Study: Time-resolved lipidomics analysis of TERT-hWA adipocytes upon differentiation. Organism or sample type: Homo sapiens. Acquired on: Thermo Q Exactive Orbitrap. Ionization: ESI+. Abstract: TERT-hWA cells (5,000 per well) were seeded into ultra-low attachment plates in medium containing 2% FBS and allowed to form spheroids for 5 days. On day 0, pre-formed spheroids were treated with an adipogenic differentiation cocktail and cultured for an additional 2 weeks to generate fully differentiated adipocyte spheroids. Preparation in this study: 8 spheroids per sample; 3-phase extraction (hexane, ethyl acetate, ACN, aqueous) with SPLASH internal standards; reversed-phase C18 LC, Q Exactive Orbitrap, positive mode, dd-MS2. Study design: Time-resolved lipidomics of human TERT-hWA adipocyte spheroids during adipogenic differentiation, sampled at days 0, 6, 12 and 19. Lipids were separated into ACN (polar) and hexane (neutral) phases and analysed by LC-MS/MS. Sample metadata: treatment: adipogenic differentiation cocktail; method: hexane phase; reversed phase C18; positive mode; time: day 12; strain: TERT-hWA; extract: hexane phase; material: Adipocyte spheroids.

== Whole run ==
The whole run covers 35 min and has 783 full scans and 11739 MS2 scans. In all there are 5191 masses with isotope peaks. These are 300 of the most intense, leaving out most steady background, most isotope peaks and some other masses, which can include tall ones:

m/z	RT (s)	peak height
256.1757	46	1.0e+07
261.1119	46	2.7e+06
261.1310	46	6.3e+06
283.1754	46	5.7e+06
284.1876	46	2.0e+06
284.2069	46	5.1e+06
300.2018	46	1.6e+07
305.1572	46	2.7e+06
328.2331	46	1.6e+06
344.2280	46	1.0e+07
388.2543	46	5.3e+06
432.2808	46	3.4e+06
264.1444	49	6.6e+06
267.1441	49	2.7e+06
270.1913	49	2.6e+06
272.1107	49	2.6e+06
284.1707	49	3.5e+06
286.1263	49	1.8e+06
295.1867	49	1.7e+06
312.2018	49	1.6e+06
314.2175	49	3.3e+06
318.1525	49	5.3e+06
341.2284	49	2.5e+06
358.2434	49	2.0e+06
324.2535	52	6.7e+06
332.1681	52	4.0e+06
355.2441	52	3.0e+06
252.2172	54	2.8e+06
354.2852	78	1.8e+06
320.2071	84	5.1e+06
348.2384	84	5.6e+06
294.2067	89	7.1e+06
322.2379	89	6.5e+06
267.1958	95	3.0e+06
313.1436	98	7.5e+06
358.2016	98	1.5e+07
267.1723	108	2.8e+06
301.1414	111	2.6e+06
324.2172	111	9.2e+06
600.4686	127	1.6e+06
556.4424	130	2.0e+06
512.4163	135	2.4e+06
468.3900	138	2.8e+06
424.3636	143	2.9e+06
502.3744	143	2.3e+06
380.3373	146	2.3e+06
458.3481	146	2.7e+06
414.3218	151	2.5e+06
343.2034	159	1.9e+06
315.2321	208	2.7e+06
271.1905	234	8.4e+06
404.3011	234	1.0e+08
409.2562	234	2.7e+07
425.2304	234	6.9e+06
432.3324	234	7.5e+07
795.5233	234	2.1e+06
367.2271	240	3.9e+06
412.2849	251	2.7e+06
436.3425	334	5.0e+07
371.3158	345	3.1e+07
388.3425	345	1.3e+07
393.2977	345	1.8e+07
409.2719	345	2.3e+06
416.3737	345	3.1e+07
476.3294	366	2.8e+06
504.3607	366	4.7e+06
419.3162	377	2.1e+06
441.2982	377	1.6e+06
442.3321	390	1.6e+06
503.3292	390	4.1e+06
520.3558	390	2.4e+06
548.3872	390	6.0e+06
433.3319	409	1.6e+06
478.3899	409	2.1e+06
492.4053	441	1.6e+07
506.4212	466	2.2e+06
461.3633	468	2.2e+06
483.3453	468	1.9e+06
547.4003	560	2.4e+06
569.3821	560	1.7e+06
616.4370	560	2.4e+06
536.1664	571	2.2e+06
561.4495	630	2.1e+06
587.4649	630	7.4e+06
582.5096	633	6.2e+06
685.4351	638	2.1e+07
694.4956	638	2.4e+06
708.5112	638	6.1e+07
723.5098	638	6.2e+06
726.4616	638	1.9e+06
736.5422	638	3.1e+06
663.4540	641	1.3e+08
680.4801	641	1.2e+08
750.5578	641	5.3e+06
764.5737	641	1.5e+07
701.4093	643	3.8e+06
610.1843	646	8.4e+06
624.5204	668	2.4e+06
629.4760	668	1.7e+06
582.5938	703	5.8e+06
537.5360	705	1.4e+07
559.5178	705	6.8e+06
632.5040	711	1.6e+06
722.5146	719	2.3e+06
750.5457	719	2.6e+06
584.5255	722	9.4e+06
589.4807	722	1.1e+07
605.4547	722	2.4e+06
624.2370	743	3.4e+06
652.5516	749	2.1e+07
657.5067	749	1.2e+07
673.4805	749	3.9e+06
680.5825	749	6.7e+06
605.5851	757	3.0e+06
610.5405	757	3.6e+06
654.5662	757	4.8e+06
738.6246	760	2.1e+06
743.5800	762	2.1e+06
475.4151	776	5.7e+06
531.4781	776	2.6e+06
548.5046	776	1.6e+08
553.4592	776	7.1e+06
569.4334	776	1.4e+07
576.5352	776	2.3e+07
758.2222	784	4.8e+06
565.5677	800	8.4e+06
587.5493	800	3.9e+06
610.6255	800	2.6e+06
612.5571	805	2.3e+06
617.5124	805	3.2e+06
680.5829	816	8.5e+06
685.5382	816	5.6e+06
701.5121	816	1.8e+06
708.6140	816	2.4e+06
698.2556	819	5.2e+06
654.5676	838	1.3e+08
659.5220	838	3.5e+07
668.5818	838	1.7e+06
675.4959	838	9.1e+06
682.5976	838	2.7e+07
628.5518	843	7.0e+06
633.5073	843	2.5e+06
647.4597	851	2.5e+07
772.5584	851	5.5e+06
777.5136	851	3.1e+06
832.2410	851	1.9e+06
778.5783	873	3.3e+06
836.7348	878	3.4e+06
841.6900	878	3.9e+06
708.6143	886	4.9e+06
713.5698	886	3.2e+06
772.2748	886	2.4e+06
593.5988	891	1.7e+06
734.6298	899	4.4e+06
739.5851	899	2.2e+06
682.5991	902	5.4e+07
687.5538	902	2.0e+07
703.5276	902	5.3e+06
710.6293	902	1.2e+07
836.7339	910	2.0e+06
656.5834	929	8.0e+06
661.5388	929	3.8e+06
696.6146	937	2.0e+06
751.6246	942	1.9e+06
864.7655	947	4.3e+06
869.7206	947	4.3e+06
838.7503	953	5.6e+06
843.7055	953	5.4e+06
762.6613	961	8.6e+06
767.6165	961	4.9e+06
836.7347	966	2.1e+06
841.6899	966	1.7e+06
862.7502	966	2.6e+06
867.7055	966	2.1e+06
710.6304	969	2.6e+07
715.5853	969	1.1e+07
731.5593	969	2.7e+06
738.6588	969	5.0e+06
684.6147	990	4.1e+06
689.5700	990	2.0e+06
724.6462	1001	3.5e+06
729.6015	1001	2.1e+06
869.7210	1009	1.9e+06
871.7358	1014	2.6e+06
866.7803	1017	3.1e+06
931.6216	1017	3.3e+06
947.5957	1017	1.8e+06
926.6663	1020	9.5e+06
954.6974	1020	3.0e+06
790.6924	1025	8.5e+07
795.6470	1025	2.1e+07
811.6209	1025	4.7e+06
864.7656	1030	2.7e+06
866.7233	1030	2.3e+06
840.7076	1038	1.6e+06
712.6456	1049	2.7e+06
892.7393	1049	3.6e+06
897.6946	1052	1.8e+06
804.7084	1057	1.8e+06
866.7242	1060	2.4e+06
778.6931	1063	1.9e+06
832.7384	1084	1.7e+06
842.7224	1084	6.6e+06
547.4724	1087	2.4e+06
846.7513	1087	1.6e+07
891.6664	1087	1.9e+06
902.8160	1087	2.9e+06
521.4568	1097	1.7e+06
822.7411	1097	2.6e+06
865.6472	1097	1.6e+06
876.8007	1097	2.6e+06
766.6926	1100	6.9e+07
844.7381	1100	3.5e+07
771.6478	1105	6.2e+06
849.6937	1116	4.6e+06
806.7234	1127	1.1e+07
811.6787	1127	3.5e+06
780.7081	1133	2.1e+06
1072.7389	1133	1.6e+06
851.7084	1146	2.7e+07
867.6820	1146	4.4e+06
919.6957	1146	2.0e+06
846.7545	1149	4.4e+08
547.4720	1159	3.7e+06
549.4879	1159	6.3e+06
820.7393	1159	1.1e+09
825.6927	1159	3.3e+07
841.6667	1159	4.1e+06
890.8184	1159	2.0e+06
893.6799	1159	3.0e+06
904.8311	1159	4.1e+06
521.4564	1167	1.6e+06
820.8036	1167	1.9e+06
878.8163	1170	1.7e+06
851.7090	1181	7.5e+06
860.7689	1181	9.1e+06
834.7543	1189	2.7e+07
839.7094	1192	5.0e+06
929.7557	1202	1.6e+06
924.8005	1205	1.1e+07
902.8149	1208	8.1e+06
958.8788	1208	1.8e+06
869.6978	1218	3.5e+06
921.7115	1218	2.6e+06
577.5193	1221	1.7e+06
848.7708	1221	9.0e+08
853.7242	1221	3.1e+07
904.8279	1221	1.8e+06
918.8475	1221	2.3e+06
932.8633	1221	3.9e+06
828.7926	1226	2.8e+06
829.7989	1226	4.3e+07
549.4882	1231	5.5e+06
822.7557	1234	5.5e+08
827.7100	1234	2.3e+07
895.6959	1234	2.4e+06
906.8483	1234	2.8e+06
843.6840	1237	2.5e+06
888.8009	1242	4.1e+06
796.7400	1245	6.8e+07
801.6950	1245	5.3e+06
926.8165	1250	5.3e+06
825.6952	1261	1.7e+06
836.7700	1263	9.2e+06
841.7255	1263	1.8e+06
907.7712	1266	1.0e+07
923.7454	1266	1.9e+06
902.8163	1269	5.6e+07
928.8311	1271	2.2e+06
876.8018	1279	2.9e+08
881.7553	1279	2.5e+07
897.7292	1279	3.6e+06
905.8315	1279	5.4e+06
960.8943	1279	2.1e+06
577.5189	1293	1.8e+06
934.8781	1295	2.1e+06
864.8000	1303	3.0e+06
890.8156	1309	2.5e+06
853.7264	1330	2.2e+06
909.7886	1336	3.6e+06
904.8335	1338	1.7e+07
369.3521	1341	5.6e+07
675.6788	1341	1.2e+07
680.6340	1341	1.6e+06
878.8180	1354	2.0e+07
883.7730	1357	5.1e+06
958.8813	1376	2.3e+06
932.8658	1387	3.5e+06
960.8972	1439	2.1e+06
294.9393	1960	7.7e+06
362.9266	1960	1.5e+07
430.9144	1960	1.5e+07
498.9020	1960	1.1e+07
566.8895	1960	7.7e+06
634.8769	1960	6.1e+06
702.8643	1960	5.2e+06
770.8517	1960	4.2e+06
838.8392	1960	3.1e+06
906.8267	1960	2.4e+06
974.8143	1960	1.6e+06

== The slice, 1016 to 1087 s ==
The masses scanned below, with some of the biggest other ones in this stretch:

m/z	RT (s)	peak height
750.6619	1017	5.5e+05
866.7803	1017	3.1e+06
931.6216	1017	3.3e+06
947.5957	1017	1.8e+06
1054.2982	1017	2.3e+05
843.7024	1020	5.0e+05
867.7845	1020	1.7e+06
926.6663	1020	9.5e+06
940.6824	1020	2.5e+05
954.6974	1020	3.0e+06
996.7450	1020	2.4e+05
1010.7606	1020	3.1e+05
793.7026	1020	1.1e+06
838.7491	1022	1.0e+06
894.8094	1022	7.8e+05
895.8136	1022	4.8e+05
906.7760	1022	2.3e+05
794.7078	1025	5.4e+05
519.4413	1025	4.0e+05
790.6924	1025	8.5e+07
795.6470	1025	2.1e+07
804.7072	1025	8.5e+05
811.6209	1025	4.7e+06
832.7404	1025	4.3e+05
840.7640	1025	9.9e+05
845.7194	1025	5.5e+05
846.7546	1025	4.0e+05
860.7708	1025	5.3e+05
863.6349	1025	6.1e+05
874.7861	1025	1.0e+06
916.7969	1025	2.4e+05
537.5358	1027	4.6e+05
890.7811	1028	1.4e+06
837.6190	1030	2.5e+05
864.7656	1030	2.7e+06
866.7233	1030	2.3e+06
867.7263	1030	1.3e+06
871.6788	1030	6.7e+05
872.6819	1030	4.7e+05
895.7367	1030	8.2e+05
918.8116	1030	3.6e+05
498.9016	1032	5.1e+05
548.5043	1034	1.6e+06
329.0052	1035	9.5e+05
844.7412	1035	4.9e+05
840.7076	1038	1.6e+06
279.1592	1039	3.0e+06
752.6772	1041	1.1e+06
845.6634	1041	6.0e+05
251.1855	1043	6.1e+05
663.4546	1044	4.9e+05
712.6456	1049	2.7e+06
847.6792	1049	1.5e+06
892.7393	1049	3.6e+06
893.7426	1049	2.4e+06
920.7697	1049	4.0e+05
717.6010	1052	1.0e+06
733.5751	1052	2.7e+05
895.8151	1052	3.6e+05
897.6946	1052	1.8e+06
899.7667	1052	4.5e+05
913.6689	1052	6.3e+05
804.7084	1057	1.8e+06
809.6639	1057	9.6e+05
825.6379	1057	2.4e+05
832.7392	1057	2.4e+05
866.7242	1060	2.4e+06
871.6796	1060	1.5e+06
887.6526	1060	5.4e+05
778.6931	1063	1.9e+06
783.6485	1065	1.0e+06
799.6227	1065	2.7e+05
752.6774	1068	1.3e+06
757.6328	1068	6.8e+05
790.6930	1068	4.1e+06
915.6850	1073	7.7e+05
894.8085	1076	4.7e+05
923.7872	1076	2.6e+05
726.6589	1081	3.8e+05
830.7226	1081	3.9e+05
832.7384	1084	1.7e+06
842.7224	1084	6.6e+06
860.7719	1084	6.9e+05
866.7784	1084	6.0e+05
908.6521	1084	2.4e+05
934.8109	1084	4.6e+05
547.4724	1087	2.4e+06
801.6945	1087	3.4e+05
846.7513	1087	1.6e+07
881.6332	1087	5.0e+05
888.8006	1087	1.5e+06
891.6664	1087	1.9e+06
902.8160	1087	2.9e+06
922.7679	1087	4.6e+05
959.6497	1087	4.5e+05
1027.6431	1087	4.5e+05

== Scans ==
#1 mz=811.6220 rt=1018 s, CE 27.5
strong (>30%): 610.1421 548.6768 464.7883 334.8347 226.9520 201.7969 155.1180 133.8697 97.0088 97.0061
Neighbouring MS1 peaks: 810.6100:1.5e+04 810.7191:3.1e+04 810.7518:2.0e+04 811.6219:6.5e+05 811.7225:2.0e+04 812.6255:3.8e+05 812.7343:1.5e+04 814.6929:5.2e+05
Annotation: The ion is C49H88KO6+. This ion alone may not settle the call. Some main peaks are unassigned, so the spectrum may be mixed.

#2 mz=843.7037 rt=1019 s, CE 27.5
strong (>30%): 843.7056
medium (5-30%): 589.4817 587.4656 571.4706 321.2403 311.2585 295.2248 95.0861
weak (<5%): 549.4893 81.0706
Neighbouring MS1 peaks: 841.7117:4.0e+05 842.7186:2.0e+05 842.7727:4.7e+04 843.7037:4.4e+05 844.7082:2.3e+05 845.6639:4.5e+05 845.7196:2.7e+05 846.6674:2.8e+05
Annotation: Best ion formula, uncertain: C51H96NaO7+.
Annotated peaks: m/z 81.0706 C6H9+ | m/z 95.0861 C7H11+ | m/z 295.2248 C16H32NaO3+ | m/z 321.2403 C18H34NaO3+ | m/z 571.4706 C35H64NaO4+ | m/z 587.4656 C35H64NaO5+ | m/z 589.4817 C35H66NaO5+ | m/z 843.7056 precursor

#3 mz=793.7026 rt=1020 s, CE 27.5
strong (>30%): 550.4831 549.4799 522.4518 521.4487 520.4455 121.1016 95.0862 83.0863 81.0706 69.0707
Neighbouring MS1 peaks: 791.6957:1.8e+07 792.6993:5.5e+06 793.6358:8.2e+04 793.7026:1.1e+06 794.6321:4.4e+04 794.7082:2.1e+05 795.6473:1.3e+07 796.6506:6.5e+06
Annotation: By mass alone: 121.1016 C9H13+, 95.0862 C7H11+, 83.0863 C6H11+, 81.0706 C6H9+, 69.0707 C5H9+. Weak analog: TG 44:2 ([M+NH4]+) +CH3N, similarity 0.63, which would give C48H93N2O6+.

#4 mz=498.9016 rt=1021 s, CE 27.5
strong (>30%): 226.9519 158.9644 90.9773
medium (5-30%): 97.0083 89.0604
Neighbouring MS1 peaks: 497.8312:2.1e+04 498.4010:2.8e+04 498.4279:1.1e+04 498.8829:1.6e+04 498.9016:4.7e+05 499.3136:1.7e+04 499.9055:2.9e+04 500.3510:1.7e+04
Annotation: Likely salt cluster ion.

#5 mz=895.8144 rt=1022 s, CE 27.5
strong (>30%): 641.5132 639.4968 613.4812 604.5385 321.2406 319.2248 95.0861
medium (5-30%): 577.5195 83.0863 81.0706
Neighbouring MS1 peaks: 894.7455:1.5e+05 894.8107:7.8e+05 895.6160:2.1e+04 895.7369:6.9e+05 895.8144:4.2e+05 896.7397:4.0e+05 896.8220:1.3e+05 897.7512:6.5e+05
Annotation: Best ion formula, uncertain: C55H108NO7+. What was isolated is the M+1 isotope of that ion. The spectrum may be mixed.

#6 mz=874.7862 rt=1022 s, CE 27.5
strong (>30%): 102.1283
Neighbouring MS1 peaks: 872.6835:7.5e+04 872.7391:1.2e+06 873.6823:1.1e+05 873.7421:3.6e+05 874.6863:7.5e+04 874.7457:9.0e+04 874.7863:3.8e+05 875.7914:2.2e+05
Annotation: Best ion formula, uncertain: C55H104NO6+.

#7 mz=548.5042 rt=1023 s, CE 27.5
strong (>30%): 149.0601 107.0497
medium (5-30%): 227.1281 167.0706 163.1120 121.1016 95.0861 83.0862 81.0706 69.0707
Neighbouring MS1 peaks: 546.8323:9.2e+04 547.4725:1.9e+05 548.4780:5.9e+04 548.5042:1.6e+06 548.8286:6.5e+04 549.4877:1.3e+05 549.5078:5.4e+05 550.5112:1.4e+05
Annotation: Likely Irganox 1076, CCCCCCCCCCCCCCCCCCOC(=O)CCc1cc(C(C)(C)C)c(O)c(C(C)(C)C)c1 or a close isomer (C35H62O3, [M+NH4]+). Class: Fatty Acyls.
Structure candidates for C35H62O3 [M+NH4]+, most likely first: Irganox 1076, CCCCCCCCCCCCCCCCCCOC(=O)CCc1cc(C(C)(C)C)c(O)c(C(C)(C)C)c1: 0.33 | octadecyl 3-(2,3-ditert-butyl-4-hydroxyphenyl)propanoate, CCCCCCCCCCCCCCCCCCOC(=O)CCc1ccc(O)c(C(C)(C)C)c1C(C)(C)C: 0.05 | not listed: 0.62
Annotated peaks: m/z 69.0707 C5H9+ | m/z 81.0706 C6H9+ | m/z 83.0862 C6H11+ | m/z 95.0861 C7H11+ | m/z 107.0497 C7H7O+ | m/z 121.1016 C9H13+ | m/z 149.0601 C9H9O2+ | m/z 163.1120 C11H15O+ | m/z 167.0706 C9H11O3+

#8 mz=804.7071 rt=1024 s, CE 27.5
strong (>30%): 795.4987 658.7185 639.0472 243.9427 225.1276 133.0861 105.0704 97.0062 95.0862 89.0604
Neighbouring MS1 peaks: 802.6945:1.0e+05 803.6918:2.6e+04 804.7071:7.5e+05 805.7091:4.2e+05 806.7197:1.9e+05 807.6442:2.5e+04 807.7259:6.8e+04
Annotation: Best ion formula, uncertain: C50H94NO6+. This scan alone may not settle the call. Some main peaks are unassigned, so the spectrum may be mixed.

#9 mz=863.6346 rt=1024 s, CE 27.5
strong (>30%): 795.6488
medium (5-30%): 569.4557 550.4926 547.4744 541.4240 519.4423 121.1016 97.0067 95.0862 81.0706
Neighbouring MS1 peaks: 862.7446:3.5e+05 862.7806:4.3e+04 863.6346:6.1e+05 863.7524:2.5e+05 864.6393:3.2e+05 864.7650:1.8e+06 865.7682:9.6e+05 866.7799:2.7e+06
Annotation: By mass alone: 121.1016 C9H13+, 95.0862 C7H11+, 81.0706 C6H9+.

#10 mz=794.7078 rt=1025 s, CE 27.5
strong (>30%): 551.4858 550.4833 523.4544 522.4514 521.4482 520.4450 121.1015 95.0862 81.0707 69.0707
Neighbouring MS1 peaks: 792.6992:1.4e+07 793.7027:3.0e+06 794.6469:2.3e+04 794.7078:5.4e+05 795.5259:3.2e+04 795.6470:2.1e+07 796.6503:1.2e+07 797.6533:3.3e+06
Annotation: By mass alone: 121.1015 C9H13+, 95.0862 C7H11+, 81.0707 C6H9+, 69.0707 C5H9+.

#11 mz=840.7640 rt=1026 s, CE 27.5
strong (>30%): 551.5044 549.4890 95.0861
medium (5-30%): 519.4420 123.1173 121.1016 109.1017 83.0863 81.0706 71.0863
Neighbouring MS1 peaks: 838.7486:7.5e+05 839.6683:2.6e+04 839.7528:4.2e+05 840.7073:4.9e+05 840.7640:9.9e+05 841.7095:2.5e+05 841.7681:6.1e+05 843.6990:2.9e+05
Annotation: The ion is C51H102NO7+. Class: Glycerolipids.
Annotated peaks: m/z 71.0863 C5H11+ | m/z 81.0706 C6H9+ | m/z 83.0863 C6H11+ | m/z 95.0861 C7H11+ | m/z 109.1017 C8H13+ | m/z 121.1016 C9H13+ | m/z 123.1173 C9H15+ | m/z 551.5044 C35H67O4+

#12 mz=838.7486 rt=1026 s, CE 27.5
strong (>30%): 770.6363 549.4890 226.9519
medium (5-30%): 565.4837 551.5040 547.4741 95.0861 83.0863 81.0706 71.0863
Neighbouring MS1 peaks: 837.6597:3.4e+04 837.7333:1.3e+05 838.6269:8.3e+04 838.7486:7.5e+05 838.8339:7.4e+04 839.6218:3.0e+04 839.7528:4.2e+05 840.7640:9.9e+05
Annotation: Best ion formula, uncertain: C51H100NO7+.
Annotated peaks: m/z 71.0863 C5H11+ | m/z 81.0706 C6H9+ | m/z 83.0863 C6H11+ | m/z 95.0861 C7H11+ | m/z 549.4890 C35H65O4+ | m/z 551.5040 C35H67O4+ | m/z 565.4837 C35H65O5+

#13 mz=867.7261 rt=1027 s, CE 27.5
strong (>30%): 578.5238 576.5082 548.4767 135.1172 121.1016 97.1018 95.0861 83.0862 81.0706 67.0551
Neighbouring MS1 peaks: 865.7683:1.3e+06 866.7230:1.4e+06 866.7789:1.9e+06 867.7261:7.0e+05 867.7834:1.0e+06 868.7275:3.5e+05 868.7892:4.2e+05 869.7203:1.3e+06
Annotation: Best ion formula, uncertain: C55H96NO6+. The spectrum may be mixed.

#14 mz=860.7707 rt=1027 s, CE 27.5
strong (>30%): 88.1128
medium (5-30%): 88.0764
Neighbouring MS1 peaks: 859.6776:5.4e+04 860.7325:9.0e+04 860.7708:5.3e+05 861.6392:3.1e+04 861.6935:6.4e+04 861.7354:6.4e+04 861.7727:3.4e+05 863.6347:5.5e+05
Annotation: Best ion formula, uncertain: C54H102NO6+.

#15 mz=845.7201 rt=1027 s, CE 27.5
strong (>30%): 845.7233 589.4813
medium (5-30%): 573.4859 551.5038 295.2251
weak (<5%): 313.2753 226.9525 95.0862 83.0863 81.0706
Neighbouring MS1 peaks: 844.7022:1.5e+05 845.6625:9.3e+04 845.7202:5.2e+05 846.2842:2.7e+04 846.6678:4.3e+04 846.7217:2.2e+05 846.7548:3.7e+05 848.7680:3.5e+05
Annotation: Best ion formula, uncertain: C51H98NaO7+.
Annotated peaks: m/z 81.0706 C6H9+ | m/z 83.0863 C6H11+ | m/z 95.0862 C7H11+ | m/z 295.2251 C16H32NaO3+ | m/z 313.2753 C19H37O3+ | m/z 573.4859 C35H66NaO4+ | m/z 589.4813 C35H66NaO5+ | m/z 845.7233 precursor

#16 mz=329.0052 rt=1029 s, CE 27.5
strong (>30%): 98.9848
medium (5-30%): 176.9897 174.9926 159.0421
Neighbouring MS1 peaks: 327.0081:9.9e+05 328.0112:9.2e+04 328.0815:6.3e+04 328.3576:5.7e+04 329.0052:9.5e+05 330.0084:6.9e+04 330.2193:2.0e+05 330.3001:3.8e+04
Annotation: Best ion formula, uncertain: C9H19Cl3O4P+. What was isolated is the M+2 isotope of that ion.

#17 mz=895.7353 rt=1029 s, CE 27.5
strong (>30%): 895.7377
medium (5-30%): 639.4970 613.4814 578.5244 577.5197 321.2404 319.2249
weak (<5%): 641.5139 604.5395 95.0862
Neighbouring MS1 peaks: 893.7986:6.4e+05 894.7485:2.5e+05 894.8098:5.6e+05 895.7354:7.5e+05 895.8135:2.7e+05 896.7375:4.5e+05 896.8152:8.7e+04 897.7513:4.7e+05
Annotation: Best ion formula, uncertain: C55H100NaO7+.
Annotated peaks: m/z 95.0862 C7H11+ | m/z 319.2249 C18H32NaO3+ | m/z 321.2404 C18H34NaO3+ | m/z 613.4814 C37H66NaO5+ | m/z 639.4970 C39H68NaO5+ | m/z 895.7377 precursor

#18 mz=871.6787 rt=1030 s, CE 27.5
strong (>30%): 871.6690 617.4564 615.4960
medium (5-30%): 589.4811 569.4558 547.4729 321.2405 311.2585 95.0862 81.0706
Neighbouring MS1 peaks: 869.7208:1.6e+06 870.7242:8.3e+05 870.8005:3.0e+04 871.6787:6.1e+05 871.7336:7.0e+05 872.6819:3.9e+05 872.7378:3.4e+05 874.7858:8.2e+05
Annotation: C55H92NaO6+; most likely C55H92O6 as [M+Na]+. No structure assigned. Class: Glycerolipids. The spectrum may be mixed.
Annotated peaks: m/z 81.0706 C6H9+ | m/z 95.0862 C7H11+ | m/z 321.2405 C18H34NaO3+ | m/z 569.4558 C35H62NaO4+ | m/z 589.4811 C35H66NaO5+ | m/z 615.4960 C37H68NaO5+

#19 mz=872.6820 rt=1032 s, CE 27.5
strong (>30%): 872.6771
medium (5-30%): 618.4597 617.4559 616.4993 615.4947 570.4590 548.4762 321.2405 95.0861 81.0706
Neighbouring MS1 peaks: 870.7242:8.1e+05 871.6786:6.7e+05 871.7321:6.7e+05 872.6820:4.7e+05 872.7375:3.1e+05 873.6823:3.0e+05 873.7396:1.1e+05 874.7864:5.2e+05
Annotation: Best ion formula, uncertain: C55H92NaO6+. What was isolated is the M+1 isotope of that ion.

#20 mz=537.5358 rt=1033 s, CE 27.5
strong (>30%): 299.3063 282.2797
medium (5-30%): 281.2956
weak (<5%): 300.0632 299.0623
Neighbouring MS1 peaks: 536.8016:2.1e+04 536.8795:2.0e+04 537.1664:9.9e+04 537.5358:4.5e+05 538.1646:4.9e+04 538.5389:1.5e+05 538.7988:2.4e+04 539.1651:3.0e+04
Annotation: Likely N-[2-(hexadecanoylamino)ethyl]hexadecanamide, CCCCCCCCCCCCCCCC(=O)NCCNC(=O)CCCCCCCCCCCCCCC or a close isomer (C34H68N2O2, [M+H]+). Class: Fatty Acyls.
Annotated peaks: m/z 281.2956 C18H37N2+ | m/z 282.2797 C18H36NO+ | m/z 299.3063 C18H39N2O+

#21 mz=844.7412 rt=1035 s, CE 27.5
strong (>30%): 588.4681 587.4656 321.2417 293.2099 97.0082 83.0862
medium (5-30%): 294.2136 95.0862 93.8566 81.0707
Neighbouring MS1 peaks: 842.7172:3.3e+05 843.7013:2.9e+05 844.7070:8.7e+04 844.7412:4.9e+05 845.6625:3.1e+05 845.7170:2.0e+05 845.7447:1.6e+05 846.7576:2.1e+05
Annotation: Best ion formula, uncertain: C53H98NO6+. This scan alone may not settle the call.

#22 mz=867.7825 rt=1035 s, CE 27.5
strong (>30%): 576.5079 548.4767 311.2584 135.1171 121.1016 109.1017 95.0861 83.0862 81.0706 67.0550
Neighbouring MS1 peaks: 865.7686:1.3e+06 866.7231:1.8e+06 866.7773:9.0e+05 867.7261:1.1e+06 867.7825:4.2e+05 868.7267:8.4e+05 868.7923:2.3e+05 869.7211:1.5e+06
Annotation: Best ion formula, uncertain: C53H104NO7+. The spectrum may be mixed.

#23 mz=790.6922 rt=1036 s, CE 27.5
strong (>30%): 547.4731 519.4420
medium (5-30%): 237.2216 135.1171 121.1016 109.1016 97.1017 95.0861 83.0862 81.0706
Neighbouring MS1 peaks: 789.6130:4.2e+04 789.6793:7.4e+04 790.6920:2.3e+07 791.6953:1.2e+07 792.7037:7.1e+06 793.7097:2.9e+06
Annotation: This mass peaks at the same time as that of scan 1, and together they fit one molecule, C49H88O6, as [M+K]+ there and [M+NH4]+ here. Lipid: TG 46:3 (C49H88O6, [M+NH4]+).
Annotated peaks: m/z 81.0706 C6H9+ | m/z 83.0862 C6H11+ | m/z 95.0861 C7H11+ | m/z 97.1017 C7H13+ | m/z 109.1016 C8H13+ | m/z 121.1016 C9H13+ | m/z 135.1171 C10H15+ | m/z 237.2216 C16H29O+ | m/z 519.4420 C33H59O4+ | m/z 547.4731 C35H63O4+

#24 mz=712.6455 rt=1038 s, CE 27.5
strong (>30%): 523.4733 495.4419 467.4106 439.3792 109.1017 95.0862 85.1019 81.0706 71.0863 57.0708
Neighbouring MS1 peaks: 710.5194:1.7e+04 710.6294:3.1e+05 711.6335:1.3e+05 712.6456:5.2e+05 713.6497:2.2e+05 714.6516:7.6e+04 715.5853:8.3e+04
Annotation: triacylglycerol; TG 40:0; C43H82O6; [M+NH4]+.
Annotated peaks: m/z 57.0708 C4H9+ | m/z 71.0863 C5H11+ | m/z 81.0706 C6H9+ | m/z 85.1019 C6H13+ | m/z 95.0862 C7H11+ | m/z 109.1017 C8H13+ | m/z 439.3792 C27H51O4+ | m/z 467.4106 C29H55O4+ | m/z 495.4419 C31H59O4+ | m/z 523.4733 C33H63O4+

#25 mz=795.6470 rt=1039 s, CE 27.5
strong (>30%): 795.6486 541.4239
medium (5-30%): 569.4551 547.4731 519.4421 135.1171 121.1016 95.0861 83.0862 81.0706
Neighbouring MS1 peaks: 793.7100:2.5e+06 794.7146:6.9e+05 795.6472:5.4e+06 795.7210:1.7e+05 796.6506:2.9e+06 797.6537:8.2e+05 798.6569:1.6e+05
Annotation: Appears at about the same time as scan 23, and the two masses fit one molecule, C49H88O6, as [M+NH4]+ there and [M+Na]+ here. The ion is then C49H88NaO6+.
Annotated peaks: m/z 81.0706 C6H9+ | m/z 83.0862 C6H11+ | m/z 95.0861 C7H11+ | m/z 121.1016 C9H13+ | m/z 135.1171 C10H15+ | m/z 541.4239 C33H58NaO4+ | m/z 569.4551 C35H62NaO4+ | m/z 795.6486 precursor

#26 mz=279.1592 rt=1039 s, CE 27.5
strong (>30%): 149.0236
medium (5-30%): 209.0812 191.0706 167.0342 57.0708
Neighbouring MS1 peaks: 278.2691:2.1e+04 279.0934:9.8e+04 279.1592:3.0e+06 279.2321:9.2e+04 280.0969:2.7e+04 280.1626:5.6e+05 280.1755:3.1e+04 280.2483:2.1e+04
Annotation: C16H23O4+; most likely C16H22O4 as [M+H]+. No structure assigned. Class: Benzene and substituted derivatives.
Structure candidates for C16H22O4 [M+H]+, most likely first: 2-O-pentan-2-yl 1-O-propyl benzene-1,2-dicarboxylate, CCCOC(=O)c1ccccc1C(=O)OC(C)CCC: 0.06 | Dibutyl phthalate, CCCCOC(=O)c1ccccc1C(=O)OCCCC: 0.04 | Diisobutyl phthalate, CC(C)COC(=O)c1ccccc1C(=O)OCC(C)C: 0.03 | not listed: 0.87
Annotated peaks: m/z 57.0708 C4H9+ | m/z 149.0236 C8H5O3+ | m/z 167.0342 C8H7O4+ | m/z 191.0706 C11H11O3+ (loss of C5H12O) | m/z 209.0812 C11H13O4+ (loss of C5H10)

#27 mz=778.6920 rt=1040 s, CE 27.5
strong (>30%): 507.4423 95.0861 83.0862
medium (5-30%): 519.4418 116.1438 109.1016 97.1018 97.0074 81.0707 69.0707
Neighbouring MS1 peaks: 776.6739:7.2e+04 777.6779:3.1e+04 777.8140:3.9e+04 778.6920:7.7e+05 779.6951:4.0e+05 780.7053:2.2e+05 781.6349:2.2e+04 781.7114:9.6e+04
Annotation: The ion is C48H92NO6+. Class: Glycerolipids.
Annotated peaks: m/z 69.0707 C5H9+ | m/z 81.0707 C6H9+ | m/z 83.0862 C6H11+ | m/z 95.0861 C7H11+ | m/z 97.1018 C7H13+ | m/z 109.1016 C8H13+ | m/z 507.4423 C32H59O4+ | m/z 519.4418 C33H59O4+

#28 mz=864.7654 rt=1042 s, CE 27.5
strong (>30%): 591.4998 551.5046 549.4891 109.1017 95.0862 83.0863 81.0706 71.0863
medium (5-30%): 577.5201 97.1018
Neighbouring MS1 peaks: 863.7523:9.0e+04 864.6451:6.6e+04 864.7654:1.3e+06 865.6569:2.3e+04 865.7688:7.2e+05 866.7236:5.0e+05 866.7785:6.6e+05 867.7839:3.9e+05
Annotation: The ion is C53H102NO7+. Class: Glycerolipids.
Annotated peaks: m/z 71.0863 C5H11+ | m/z 81.0706 C6H9+ | m/z 83.0863 C6H11+ | m/z 95.0862 C7H11+ | m/z 97.1018 C7H13+ | m/z 109.1017 C8H13+ | m/z 549.4891 C35H65O4+ | m/z 551.5046 C35H67O4+ | m/z 577.5201 C37H69O4+ | m/z 591.4998 C37H67O5+

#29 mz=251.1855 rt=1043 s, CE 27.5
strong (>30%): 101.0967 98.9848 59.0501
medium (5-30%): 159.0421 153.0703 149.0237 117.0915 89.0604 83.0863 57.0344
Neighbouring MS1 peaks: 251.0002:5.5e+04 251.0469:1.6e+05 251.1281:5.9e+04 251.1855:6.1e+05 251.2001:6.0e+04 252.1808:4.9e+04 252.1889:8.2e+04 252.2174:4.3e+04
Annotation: C12H27O5+; most likely C12H26O5 as [M+H]+. No structure assigned. Class: Organooxygen compounds.
Structure candidates for C12H26O5 [M+H]+, most likely first: Tetrapropylene glycol, CC(O)COC(C)COC(C)COC(C)CO: 0.31 | 1-[2-[2-(2-hydroxypropoxy)propoxy]propoxy]propan-2-ol, CC(O)COCC(C)OCC(C)OCC(C)O: 0.06 | 3-[3-[3-(3-hydroxypropoxy)propoxy]propoxy]propan-1-ol, OCCCOCCCOCCCOCCCO: 0.05 | CC(O)COC(C)COCC(C)OCC(C)O: 0.03 | not listed: 0.55
Annotated peaks: m/z 57.0344 C3H5O+ | m/z 59.0501 C3H7O+ | m/z 83.0863 C6H11+ | m/z 89.0604 C4H9O2+ | m/z 101.0967 C6H13O+ | m/z 117.0915 C6H13O2+

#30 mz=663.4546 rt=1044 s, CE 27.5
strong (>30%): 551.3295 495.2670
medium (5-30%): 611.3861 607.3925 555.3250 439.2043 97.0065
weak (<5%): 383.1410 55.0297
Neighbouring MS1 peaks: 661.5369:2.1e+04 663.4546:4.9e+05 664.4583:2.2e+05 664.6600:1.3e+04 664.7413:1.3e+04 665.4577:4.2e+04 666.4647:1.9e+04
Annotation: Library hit: Tris(2,4-di-tert-butylphenyl)phosphate; C42H63O4P; [M+H]+; CC(C)(C)c1ccc(OP(=O)(Oc2ccc(C(C)(C)C)cc2C(C)(C)C)Oc2ccc(C(C)(C)C)cc2C(C)(C)C)c(C(C)(C)C)c1. Isomers are not excluded. Compound class: Organic acids and derivatives / Organic phosphoric acids and derivatives.
Annotated peaks: m/z 383.1410 C22H24O4P+ | m/z 439.2043 C26H32O4P+ | m/z 495.2670 C30H40O4P+ | m/z 551.3295 C34H48O4P+ | m/z 607.3925 C38H56O4P+ (loss of C4H8)

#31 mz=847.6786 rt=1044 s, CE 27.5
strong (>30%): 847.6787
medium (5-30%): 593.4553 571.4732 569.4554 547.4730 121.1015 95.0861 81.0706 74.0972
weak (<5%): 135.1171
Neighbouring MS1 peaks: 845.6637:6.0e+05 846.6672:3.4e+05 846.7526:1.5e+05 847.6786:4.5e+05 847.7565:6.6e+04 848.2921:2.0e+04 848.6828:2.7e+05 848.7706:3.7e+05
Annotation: C53H92NaO6+; most likely C53H92O6 as [M+Na]+. No structure assigned. Class: Glycerolipids.
Annotated peaks: m/z 81.0706 C6H9+ | m/z 95.0861 C7H11+ | m/z 121.1015 C9H13+ | m/z 135.1171 C10H15+ | m/z 569.4554 C35H62NaO4+ | m/z 593.4553 C37H62NaO4+ | m/z 847.6787 precursor

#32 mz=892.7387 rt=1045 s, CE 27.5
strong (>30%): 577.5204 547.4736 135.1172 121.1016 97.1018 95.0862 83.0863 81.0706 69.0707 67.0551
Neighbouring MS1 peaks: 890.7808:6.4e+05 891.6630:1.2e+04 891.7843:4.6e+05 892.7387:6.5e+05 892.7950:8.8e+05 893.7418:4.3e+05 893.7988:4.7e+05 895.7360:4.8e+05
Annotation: C57H98NO6+; most likely C57H94O6 as [M+NH4]+. No structure assigned. Class: Glycerolipids.
Annotated peaks: m/z 67.0551 C5H7+ | m/z 69.0707 C5H9+ | m/z 81.0706 C6H9+ | m/z 83.0863 C6H11+ | m/z 95.0862 C7H11+ | m/z 97.1018 C7H13+ | m/z 121.1016 C9H13+ | m/z 135.1172 C10H15+ | m/z 547.4736 C35H63O4+ | m/z 577.5204 C37H69O4+

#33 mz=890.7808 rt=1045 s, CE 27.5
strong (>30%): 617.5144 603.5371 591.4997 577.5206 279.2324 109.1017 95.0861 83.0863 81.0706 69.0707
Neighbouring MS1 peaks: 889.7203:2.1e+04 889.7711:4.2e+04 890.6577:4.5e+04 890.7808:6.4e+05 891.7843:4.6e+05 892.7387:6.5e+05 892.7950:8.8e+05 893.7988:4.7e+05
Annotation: Best ion formula, uncertain: C55H104NO7+.
Annotated peaks: m/z 69.0707 C5H9+ | m/z 81.0706 C6H9+ | m/z 83.0863 C6H11+ | m/z 95.0861 C7H11+ | m/z 109.1017 C8H13+ | m/z 279.2324 C18H31O2+ | m/z 577.5206 C37H69O4+ | m/z 591.4997 C37H67O5+ | m/z 603.5371 C39H71O4+ | m/z 617.5144 C39H69O5+

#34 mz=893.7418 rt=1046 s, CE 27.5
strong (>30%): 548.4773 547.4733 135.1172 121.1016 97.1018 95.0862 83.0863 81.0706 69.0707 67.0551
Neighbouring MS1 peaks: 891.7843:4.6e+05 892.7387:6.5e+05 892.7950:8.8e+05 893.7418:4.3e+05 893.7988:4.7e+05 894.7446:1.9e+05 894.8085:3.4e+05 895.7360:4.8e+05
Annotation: Best ion formula, uncertain: C57H98NO6+. The spectrum may be mixed.

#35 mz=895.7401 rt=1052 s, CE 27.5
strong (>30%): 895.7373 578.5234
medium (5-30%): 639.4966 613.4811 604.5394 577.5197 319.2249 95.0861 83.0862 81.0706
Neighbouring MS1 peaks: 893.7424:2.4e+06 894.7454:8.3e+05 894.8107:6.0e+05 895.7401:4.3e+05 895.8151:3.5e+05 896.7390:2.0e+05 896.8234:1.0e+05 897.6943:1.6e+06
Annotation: Best ion formula, uncertain: C55H100NaO7+.
Annotated peaks: m/z 81.0706 C6H9+ | m/z 83.0862 C6H11+ | m/z 95.0861 C7H11+ | m/z 319.2249 C18H32NaO3+ | m/z 613.4811 C37H66NaO5+ | m/z 639.4966 C39H68NaO5+ | m/z 895.7373 precursor

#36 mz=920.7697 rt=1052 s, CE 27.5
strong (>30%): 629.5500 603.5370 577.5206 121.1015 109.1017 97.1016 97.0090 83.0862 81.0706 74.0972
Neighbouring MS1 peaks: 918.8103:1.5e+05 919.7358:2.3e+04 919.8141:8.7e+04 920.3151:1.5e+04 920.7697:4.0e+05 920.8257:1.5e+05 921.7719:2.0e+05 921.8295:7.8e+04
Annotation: Best ion formula, uncertain: C59H102NO6+.
Annotated peaks: m/z 81.0706 C6H9+ | m/z 83.0862 C6H11+ | m/z 97.1016 C7H13+ | m/z 109.1017 C8H13+ | m/z 121.1015 C9H13+ | m/z 577.5206 C37H69O4+ | m/z 603.5370 C39H71O4+

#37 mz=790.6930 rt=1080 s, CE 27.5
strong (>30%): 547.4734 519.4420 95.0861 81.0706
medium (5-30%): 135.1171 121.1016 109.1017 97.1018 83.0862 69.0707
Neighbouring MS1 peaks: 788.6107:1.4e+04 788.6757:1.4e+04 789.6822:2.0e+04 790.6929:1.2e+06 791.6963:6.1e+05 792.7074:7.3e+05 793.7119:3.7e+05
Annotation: [M+NH4]+ of TG 46:3, C49H88O6 (rule-based lipid annotation).
Annotated peaks: m/z 69.0707 C5H9+ | m/z 81.0706 C6H9+ | m/z 83.0862 C6H11+ | m/z 95.0861 C7H11+ | m/z 97.1018 C7H13+ | m/z 109.1017 C8H13+ | m/z 121.1016 C9H13+ | m/z 135.1171 C10H15+ | m/z 519.4420 C33H59O4+ | m/z 547.4734 C35H63O4+

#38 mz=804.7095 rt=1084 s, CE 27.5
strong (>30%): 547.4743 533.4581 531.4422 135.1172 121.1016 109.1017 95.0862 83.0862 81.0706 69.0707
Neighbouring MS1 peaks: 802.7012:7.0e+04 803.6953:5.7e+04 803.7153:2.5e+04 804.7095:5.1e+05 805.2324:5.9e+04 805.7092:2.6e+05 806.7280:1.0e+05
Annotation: triacylglycerol; TG 47:3; C50H90O6; [M+NH4]+. Only the total of carbons and double bonds is known.
Annotated peaks: m/z 69.0707 C5H9+ | m/z 81.0706 C6H9+ | m/z 83.0862 C6H11+ | m/z 95.0862 C7H11+ | m/z 109.1017 C8H13+ | m/z 121.1016 C9H13+ | m/z 135.1172 C10H15+ | m/z 531.4422 C34H59O4+ | m/z 533.4581 C34H61O4+ | m/z 547.4743 C35H63O4+

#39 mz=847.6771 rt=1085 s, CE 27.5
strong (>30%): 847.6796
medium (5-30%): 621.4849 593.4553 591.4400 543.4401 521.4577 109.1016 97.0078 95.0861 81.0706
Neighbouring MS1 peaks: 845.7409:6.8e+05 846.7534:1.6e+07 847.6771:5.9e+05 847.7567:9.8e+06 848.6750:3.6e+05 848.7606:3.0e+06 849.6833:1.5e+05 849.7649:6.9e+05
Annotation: Best ion formula, uncertain: C53H92NaO6+.
Annotated peaks: m/z 81.0706 C6H9+ | m/z 95.0861 C7H11+ | m/z 109.1016 C8H13+ | m/z 543.4401 C33H60NaO4+ | m/z 591.4400 C37H60NaO4+ | m/z 593.4553 C37H62NaO4+ | m/z 847.6796 precursor

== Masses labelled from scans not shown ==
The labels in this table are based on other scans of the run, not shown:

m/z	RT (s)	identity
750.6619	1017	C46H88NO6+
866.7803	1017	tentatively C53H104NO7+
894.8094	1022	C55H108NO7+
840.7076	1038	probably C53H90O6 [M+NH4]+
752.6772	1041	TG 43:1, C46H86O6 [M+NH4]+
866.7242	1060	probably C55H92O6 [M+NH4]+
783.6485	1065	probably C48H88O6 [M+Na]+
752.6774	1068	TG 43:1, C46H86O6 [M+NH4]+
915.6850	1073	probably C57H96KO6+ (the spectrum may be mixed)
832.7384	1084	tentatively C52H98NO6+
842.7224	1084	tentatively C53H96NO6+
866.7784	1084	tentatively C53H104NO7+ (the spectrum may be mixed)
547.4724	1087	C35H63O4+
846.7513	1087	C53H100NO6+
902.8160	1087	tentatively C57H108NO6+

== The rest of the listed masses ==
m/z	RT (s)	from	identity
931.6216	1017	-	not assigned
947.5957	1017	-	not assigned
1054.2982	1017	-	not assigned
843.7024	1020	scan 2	tentatively C51H96NaO7+
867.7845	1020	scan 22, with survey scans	probably an isotope peak of 866.7803
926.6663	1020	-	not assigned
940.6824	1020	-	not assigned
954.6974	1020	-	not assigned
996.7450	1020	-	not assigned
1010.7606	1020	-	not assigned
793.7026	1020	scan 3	not assigned
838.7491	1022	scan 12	tentatively C51H100NO7+
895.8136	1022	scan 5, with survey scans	probably an isotope peak of 894.8094
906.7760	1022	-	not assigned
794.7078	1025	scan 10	not assigned
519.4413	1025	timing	probably an in-source fragment of the molecule that gives 790.6924 (TG 46:3)
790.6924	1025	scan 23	TG 46:3, C49H88O6 [M+NH4]+
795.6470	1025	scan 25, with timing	probably [M+Na]+ of the molecule that gives 790.6924 (TG 46:3)
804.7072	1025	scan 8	tentatively C50H94NO6+ (the spectrum may be mixed)
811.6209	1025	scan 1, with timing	probably [M+K]+ of the molecule that gives 790.6924 (TG 46:3)
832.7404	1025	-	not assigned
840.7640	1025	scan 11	C51H102NO7+
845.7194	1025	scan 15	tentatively C51H98NaO7+
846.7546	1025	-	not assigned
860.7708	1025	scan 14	tentatively C54H102NO6+
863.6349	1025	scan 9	not assigned
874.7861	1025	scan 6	tentatively C55H104NO6+
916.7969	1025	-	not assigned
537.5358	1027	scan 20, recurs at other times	likely N-[2-(hexadecanoylamino)ethyl]hexadecanamide or an isomer, C34H68N2O2 [M+H]+, usually a lab contaminant (perhaps background, or a peak's tail)
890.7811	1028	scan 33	tentatively C55H104NO7+
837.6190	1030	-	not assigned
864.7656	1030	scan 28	C53H102NO7+
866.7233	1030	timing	probably [M+NH4]+ of the molecule that gives 871.6788 (C55H92O6)
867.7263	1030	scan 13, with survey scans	probably an isotope peak of 866.7233
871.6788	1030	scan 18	probably C55H92O6 [M+Na]+ (the spectrum may be mixed)
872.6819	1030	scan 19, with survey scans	probably an isotope peak of 871.6788
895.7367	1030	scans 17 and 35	tentatively C55H100NaO7+
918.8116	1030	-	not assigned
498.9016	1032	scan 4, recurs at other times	probably a salt cluster ion (perhaps background, or a peak's tail)
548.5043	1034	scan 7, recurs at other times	likely Irganox 1076 or an isomer, C35H62O3 [M+NH4]+, usually a lab contaminant (perhaps background, or a peak's tail)
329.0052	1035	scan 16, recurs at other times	perhaps an isotope peak of C9H19Cl3O4P+ (perhaps background, or a peak's tail)
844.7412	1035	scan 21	tentatively C53H98NO6+
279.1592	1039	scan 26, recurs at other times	probably C16H22O4 [M+H]+ (perhaps background, or a peak's tail)
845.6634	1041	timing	probably [M+Na]+ of the molecule that gives 840.7076 (C53H90O6)
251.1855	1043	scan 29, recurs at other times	probably C12H26O5 [M+H]+ (perhaps background, or a peak's tail)
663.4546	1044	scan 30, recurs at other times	putatively Tris(2,4-di-tert-butylphenyl)phosphate, C42H63O4P [M+H]+, usually a lab contaminant (perhaps background, or a peak's tail)
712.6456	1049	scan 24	TG 40:0, C43H82O6 [M+NH4]+
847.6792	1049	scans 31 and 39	probably C53H92O6 [M+Na]+
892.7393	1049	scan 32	probably C57H94O6 [M+NH4]+
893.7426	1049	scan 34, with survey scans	probably an isotope peak of 892.7393
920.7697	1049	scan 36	tentatively C59H102NO6+
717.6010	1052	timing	probably [M+Na]+ of the molecule that gives 712.6456 (TG 40:0)
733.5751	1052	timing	probably [M+K]+ of the molecule that gives 712.6456 (TG 40:0)
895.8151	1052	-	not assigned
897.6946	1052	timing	probably [M+Na]+ of the molecule that gives 892.7393 (C57H94O6)
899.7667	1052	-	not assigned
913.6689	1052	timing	probably [M+K]+ of the molecule that gives 892.7393 (C57H94O6)
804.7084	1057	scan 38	TG 47:3, C50H90O6 [M+NH4]+
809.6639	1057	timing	probably [M+Na]+ of the molecule that gives 804.7084 (TG 47:3)
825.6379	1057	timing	probably [M+K]+ of the molecule that gives 804.7084 (TG 47:3)
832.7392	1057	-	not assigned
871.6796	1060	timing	probably [M+Na]+ of the molecule that gives 866.7242 (C55H92O6)
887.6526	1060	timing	probably [M+K]+ of the molecule that gives 866.7242 (C55H92O6)
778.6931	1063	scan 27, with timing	probably [M+NH4]+ of the molecule that gives 783.6485 (C48H88O6)
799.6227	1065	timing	probably [M+K]+ of the molecule that gives 783.6485 (C48H88O6)
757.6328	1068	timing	probably [M+Na]+ of the molecule that gives 752.6774 (TG 43:1)
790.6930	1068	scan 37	TG 46:3, C49H88O6 [M+NH4]+
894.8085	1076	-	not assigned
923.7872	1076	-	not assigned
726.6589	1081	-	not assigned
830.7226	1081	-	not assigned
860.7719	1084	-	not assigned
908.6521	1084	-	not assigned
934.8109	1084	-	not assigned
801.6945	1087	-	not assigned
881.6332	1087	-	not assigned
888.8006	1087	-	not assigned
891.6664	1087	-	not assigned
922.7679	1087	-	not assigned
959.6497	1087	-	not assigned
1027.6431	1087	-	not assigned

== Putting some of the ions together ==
- At 1025 s, 4 masses probably come from one molecule, TG 46:3 (C49H88O6): 790.6924 [M+NH4]+, 795.6470 [M+Na]+, 811.6209 [M+K]+ and 519.4413 fragment.
- At 1030 s, 2 masses probably come from one molecule, C55H92O6: 871.6788 [M+Na]+ and 866.7233 [M+NH4]+.
- At 1038 s, 2 masses probably come from one molecule, C53H90O6: 840.7076 [M+NH4]+ and 845.6634 [M+Na]+.
- At 1049 s, 3 masses probably come from one molecule, TG 40:0 (C43H82O6): 712.6456 [M+NH4]+, 717.6010 [M+Na]+ and 733.5751 [M+K]+.
- At 1049 s, 3 masses probably come from one molecule, C57H94O6: 892.7393 [M+NH4]+, 897.6946 [M+Na]+ and 913.6689 [M+K]+.
- At 1057 s, 3 masses probably come from one molecule, TG 47:3 (C50H90O6): 804.7084 [M+NH4]+, 809.6639 [M+Na]+ and 825.6379 [M+K]+.
- At 1060 s, 3 masses probably come from one molecule, C55H92O6: 866.7242 [M+NH4]+, 871.6796 [M+Na]+ and 887.6526 [M+K]+.
- At 1065 s, 3 masses probably come from one molecule, C48H88O6: 783.6485 [M+Na]+, 778.6931 [M+NH4]+ and 799.6227 [M+K]+.
- At 1068 s, 2 masses probably come from one molecule, TG 43:1 (C46H86O6): 752.6774 [M+NH4]+ and 757.6328 [M+Na]+.